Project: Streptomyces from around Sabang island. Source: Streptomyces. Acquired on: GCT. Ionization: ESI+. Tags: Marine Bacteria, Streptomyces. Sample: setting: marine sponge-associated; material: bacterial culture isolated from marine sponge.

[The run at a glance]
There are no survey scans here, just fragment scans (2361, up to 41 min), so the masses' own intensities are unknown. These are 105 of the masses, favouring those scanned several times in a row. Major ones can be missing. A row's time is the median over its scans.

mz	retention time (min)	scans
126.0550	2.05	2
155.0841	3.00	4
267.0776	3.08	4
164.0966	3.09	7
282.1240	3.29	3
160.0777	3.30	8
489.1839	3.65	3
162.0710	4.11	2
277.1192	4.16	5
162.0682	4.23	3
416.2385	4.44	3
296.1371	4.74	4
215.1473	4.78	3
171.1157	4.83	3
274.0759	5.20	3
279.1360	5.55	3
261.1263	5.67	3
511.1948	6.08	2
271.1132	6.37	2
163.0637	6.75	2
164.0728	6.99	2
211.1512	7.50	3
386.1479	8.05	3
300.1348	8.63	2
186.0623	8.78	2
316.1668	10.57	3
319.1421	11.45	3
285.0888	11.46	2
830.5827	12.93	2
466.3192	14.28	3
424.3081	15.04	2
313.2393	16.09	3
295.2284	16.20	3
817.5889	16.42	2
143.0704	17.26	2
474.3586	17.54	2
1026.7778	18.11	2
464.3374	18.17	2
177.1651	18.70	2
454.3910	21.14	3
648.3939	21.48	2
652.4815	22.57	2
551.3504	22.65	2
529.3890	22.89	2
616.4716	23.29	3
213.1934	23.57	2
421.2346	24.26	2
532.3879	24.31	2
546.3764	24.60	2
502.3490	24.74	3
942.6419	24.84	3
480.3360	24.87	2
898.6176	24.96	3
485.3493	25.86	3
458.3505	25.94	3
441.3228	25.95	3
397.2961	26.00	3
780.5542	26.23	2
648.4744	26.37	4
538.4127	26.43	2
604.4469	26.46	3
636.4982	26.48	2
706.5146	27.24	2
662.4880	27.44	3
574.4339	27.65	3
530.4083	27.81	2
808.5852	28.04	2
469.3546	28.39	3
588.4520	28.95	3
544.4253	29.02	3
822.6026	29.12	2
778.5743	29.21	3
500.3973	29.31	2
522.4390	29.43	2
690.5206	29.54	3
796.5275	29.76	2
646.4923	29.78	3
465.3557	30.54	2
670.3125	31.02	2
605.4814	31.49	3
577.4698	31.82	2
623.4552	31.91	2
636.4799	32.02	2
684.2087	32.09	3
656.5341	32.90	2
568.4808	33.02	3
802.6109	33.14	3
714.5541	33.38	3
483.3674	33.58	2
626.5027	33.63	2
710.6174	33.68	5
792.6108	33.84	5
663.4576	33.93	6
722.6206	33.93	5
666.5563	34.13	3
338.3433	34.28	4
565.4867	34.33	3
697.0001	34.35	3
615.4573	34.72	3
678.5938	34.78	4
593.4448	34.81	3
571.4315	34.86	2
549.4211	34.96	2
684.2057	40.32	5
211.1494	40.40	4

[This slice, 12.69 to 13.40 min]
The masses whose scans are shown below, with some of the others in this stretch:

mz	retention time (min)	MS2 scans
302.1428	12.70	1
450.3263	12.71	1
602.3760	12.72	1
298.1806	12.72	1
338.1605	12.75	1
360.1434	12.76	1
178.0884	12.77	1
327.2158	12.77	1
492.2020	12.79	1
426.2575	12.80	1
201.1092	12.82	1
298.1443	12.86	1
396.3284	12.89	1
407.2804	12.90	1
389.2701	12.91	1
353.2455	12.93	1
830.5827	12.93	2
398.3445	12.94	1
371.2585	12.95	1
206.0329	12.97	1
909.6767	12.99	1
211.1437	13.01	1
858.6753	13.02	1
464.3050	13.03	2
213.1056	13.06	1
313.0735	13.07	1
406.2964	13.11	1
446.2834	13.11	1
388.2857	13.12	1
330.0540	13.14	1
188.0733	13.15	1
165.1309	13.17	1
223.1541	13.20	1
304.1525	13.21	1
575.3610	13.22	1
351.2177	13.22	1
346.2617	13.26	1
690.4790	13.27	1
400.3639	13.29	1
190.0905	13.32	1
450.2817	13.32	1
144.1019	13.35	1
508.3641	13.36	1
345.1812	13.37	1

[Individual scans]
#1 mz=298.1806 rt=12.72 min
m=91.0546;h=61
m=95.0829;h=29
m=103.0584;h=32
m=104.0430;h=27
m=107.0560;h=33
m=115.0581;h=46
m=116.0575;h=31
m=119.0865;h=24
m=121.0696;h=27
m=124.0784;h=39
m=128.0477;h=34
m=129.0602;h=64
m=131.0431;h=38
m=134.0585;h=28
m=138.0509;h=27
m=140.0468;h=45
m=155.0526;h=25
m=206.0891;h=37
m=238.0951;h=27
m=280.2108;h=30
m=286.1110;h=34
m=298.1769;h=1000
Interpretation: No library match. Formula: undetermined. Fragments with one fitting formula: 119.0865 C9H11+, 91.0546 C7H7+.

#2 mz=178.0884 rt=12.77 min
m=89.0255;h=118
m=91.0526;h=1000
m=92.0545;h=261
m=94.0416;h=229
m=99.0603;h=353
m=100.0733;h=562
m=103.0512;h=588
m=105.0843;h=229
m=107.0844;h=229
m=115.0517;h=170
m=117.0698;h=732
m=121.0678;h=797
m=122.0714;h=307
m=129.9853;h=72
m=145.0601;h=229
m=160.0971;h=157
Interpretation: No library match. Formula: undetermined.

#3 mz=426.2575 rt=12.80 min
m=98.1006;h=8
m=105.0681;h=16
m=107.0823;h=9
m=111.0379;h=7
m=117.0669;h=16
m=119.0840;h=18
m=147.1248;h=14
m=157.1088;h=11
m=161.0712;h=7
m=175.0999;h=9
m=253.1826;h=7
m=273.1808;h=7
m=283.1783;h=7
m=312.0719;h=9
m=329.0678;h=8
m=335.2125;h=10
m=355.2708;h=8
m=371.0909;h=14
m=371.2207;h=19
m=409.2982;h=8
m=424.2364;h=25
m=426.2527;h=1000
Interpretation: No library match. Formula: undetermined. Fragments with one fitting formula: 147.1248 C5H15N4O+.

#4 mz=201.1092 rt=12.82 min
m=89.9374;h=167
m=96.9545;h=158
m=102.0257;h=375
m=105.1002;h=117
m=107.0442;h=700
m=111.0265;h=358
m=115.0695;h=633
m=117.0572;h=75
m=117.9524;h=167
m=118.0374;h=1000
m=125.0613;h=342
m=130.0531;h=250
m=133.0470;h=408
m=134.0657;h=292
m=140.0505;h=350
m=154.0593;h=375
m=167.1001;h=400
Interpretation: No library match. Formula: undetermined. Neutral losses: C5H8 to 133.0470.

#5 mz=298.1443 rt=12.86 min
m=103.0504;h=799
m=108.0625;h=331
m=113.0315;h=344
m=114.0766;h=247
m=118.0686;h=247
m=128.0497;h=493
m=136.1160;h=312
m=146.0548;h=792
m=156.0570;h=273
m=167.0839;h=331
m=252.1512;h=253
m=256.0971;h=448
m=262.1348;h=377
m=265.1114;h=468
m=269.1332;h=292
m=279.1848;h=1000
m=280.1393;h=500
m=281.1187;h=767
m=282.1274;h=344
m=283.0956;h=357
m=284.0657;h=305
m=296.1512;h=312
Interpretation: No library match. Formula: undetermined. Neutral losses: NH3 to 281.1187, C3H6 to 256.0971. Fragments with one fitting formula: 128.0497 C9H6N+.

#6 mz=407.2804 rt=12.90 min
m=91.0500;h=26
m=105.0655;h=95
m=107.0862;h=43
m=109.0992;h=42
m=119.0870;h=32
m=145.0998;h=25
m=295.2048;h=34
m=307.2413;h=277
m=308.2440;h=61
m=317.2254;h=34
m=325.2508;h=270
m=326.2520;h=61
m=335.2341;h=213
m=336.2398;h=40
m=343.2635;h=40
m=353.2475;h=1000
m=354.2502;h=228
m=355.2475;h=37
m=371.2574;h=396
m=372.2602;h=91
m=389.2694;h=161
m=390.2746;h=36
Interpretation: Composition C24H39O5+; not identified further. Estimated probability 1.00. Likely class: Steroids and steroid derivatives.
Fragment ions:
- 107.0862 C8H11+
- 307.2413 C23H31+
- 353.2475 C24H33O2+ loss of 3 H2O
- 371.2574 C24H35O3+ loss of 2 H2O
- 389.2694 C24H37O4+ loss of H2O

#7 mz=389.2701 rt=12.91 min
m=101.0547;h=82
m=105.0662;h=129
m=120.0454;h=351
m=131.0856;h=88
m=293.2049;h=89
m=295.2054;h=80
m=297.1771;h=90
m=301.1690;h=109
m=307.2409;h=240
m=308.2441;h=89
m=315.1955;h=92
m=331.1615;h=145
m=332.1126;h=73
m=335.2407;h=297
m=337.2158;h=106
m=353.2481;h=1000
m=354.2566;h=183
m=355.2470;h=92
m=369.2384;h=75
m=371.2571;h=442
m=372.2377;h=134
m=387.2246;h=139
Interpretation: C24H37O4+; most likely C24H36O4 as [M+H]+. No structure assigned. Estimated probability 0.94. Likely class: Steroids and steroid derivatives.
Structure candidates for C24H36O4 [M+H]+, most likely first:
- 3,12-Diketocholanic acid, CC(CCC(=O)O)C1CCC2C3CCC4CC(=O)CCC4(C)C3CC(=O)C12C (0.32)
- 3beta-Hydroxy-11-oxo-5beta-chol-8-en-24-oic Acid, CC(CCC(=O)O)C1CCC2C3=C(C(=O)CC21C)C1(C)CCC(O)CC1CC3 (0.10)
- C=C1C(=O)OCC1C1CCC2(O)C3CCC4CC(O)CCC4(C)C3CCC12C (0.06)
- 9(11),(5beta)-Cholenic acid-3alpha-ol-12-one, CC(CCC(=O)O)C1CCC2C3CCC4CC(O)CCC4(C)C3=CC(=O)C12C (0.05)
- not listed (0.47)
Fragment ions:
- 131.0856 C10H11+
- 295.2054 C21H27O+
- 307.2409 C23H31+
- 315.1955 C20H27O3+ loss of C4H10O
- 337.2158 C23H29O2+
- 353.2481 C24H33O2+ loss of 2 H2O
- 354.2566 C24H34O2+•
- 371.2571 C24H35O3+ loss of H2O

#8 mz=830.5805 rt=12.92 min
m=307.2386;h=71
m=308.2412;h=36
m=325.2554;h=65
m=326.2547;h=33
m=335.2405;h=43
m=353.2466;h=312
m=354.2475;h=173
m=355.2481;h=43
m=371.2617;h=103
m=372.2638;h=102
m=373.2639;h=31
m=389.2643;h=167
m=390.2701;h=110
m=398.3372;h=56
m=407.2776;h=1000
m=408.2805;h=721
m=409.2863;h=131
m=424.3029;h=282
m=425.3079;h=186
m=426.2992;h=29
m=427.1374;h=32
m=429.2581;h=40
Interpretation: [2M+NH4]+ of C24H38O5; best candidate, uncertain: 3-alpha-7-beta-12-keto, CC(CCC(=O)O)C1CCC2C3C(O)CC4CC(O)CCC4(C)C3CC(=O)C12C. Estimated probability 0.59. Likely class: Steroids and steroid derivatives. This ion alone may not settle the call.
Fragment ions:
- 325.2554 C23H33O+
- 353.2466 C24H33O2+
- 354.2475 C16H36NO7+
- 408.2805 C31H36+•
- 424.3029 C31H38N+
- 425.3079 C28H41O3+
- 429.2581 C33H33+

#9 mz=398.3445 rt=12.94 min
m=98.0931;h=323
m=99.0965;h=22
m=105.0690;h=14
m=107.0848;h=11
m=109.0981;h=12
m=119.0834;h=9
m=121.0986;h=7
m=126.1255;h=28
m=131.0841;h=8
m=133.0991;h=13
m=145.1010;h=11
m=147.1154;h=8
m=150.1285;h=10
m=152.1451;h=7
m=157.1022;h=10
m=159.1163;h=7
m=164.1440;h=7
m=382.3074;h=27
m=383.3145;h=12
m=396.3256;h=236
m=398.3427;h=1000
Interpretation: Composition C27H44NO+; not identified further.

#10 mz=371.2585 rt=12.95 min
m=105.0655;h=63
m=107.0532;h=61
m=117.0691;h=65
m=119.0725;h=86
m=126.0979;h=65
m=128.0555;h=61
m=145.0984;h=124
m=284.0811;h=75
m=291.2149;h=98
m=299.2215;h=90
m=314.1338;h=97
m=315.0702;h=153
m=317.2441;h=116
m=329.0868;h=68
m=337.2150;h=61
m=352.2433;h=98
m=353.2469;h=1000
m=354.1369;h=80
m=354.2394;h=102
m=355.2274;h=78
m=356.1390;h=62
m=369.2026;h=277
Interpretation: Appears at about the same time as scan 8, and together they fit one molecule, C24H38O5, as [2M+NH4]+ there and [M+H-2H2O]+ here. Without that clue: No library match. Tentative formulas, best first: C19H35N2O5+ 0.12. Neutral losses: H2O to 353.2469. Fragments with one fitting formula: 105.0655 C3H9N2O2+.

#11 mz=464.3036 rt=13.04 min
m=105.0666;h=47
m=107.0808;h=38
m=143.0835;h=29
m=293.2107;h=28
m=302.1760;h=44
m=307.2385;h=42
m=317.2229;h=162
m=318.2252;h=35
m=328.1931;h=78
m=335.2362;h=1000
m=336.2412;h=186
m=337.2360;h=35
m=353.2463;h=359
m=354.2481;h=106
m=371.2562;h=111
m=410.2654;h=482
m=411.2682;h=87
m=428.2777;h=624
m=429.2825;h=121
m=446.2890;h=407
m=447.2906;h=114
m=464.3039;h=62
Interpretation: C26H42NO6+; most likely C26H41NO6 as [M+H]+. No structure assigned. Estimated probability 0.92. Likely class: Steroids and steroid derivatives.
Structure candidates for C26H41NO6 [M+H]+, most likely first:
- 7-oxo-glycodeoxycholate, CC(CCC(=O)NCC(=O)O)C1CCC2C3C(=O)CC4CC(O)CCC4(C)C3CC(O)C12C (0.13)
- not listed (0.87)
Fragment ions:
- 302.1760 C18H24NO3+
- 335.2362 C24H31O+
- 353.2463 C24H33O2+
- 410.2654 C23H38O6+•
- 428.2777 C26H38NO4+ loss of 2 H2O
- 446.2890 C26H40NO5+ loss of H2O
- 464.3039 C26H42NO6+ precursor

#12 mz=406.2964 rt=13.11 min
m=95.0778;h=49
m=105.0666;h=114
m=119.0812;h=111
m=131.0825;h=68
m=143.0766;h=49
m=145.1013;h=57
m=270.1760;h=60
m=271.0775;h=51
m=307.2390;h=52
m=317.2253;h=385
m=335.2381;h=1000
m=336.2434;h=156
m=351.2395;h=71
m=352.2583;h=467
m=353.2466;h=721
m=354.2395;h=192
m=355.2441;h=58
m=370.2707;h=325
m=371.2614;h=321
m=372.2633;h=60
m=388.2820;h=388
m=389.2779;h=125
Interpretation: Tentative composition C24H40NO4+. Estimated probability 0.59.
Fragment ions:
- 145.1013 C11H13+
- 317.2253 C24H29+
- 335.2381 C24H31O+
- 353.2466 C24H33O2+ loss of 2 H2O + NH3
- 371.2614 C24H35O3+ loss of H2O + NH3

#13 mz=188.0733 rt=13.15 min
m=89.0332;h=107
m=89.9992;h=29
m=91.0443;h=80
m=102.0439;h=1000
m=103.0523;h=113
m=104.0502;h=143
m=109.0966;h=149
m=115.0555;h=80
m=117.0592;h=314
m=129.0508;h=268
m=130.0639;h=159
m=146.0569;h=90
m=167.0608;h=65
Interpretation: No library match. Formula: undetermined. Fragments with one fitting formula: 115.0555 C9H7+, 104.0502 C7H6N+.

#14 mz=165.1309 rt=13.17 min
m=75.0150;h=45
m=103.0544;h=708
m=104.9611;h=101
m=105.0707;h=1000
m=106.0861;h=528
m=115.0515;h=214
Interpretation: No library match. Formula: undetermined.

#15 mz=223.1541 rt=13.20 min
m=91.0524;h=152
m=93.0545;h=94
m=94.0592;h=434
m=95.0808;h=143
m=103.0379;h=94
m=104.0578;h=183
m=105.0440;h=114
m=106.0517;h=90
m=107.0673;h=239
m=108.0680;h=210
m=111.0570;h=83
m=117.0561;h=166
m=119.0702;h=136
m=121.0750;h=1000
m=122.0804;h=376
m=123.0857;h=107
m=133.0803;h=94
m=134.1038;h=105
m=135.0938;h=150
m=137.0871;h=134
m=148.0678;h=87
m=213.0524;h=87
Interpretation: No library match. Formula: undetermined. Fragments with one fitting formula: 119.0702 C5H11O3+, 93.0545 C3H9O3+.

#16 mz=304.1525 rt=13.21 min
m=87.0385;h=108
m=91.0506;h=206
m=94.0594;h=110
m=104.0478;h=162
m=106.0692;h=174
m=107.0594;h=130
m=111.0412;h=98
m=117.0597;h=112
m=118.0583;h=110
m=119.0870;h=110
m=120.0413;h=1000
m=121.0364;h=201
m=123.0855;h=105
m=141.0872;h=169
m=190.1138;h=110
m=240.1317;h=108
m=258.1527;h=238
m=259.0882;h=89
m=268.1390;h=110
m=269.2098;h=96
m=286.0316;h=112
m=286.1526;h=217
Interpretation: Tentative composition C15H23NNaO4+.

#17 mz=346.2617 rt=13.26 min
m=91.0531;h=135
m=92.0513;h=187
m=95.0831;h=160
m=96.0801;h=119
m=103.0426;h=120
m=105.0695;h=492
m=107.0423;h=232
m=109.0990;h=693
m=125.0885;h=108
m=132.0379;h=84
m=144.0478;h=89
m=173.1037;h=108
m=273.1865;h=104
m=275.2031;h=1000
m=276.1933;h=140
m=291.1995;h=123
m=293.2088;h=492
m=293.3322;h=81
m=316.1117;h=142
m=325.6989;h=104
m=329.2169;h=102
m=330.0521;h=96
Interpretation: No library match. Formula: undetermined.

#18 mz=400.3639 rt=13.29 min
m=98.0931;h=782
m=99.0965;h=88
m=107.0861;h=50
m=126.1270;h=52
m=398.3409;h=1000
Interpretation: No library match. Formula: undetermined. Fragments with one fitting formula: 126.1270 C8H16N+, 107.0861 C8H11+.

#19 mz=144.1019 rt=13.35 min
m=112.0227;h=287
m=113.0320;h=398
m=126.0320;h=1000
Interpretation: Tentative composition C7H14NO2+. Some main peaks are unassigned, so the spectrum may be mixed.

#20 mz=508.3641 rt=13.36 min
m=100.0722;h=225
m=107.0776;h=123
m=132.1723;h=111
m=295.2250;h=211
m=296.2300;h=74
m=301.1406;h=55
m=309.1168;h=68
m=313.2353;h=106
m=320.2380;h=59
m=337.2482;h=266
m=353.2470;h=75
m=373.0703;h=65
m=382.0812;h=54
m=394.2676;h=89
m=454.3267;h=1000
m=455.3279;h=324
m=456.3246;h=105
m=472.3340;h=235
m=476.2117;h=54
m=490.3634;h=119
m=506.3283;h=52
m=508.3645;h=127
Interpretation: Tentative composition C29H50NO6+.

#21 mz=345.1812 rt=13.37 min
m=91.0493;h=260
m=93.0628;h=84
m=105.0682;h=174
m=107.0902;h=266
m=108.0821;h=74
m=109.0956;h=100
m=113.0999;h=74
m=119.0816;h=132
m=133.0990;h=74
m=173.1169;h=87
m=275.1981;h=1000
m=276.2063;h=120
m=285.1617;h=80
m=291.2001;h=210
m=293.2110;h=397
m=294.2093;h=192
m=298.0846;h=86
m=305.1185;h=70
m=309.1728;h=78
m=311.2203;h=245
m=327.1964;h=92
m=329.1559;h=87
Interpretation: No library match. Formula: undetermined. Fragments with one fitting formula: 119.0816 C4H11N2O2+, 108.0821 C7H10N+.

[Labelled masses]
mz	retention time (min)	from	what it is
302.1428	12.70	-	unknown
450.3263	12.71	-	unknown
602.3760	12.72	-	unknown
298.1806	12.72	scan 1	unknown
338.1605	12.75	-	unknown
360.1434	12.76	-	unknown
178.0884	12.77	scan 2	unknown
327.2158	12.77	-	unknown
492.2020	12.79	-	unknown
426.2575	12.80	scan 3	unknown
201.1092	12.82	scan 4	unknown
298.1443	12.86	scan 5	unknown
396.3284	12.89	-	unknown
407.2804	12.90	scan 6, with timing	probably [M+H]+ of the molecule that gives 830.5827 (tentatively 3-alpha-7-beta-12-keto)
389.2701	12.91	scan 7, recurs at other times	probably C24H36O4 [M+H]+ (perhaps background, or a peak's tail)
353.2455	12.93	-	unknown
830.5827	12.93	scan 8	tentatively 3-alpha-7-beta-12-keto, C24H38O5 [2M+NH4]+
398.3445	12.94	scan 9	probably C27H44NO+
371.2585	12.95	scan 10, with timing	probably [M+H-2H2O]+ of the molecule that gives 830.5827 (tentatively 3-alpha-7-beta-12-keto)
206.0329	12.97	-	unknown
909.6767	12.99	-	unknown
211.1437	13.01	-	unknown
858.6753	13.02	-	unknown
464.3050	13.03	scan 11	probably C26H41NO6 [M+H]+
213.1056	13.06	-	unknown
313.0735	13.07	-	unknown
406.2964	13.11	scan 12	tentatively C24H40NO4+
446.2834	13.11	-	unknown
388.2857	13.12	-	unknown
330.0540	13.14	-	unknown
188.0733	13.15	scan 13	unknown
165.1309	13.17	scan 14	unknown
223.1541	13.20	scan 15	unknown
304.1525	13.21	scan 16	tentatively C15H23NNaO4+
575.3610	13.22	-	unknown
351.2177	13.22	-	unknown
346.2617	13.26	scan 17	unknown
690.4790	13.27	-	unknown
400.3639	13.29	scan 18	unknown
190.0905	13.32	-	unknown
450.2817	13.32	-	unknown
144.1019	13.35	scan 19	tentatively C7H14NO2+ (the spectrum may be mixed)
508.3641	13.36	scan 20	tentatively C29H50NO6+
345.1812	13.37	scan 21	unknown

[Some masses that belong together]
- At 12.93 min, 3 masses probably come from one molecule, tentatively 3-alpha-7-beta-12-keto (C24H38O5): 830.5827 [2M+NH4]+, 407.2804 [M+H]+ and 371.2585 [M+H-2H2O]+.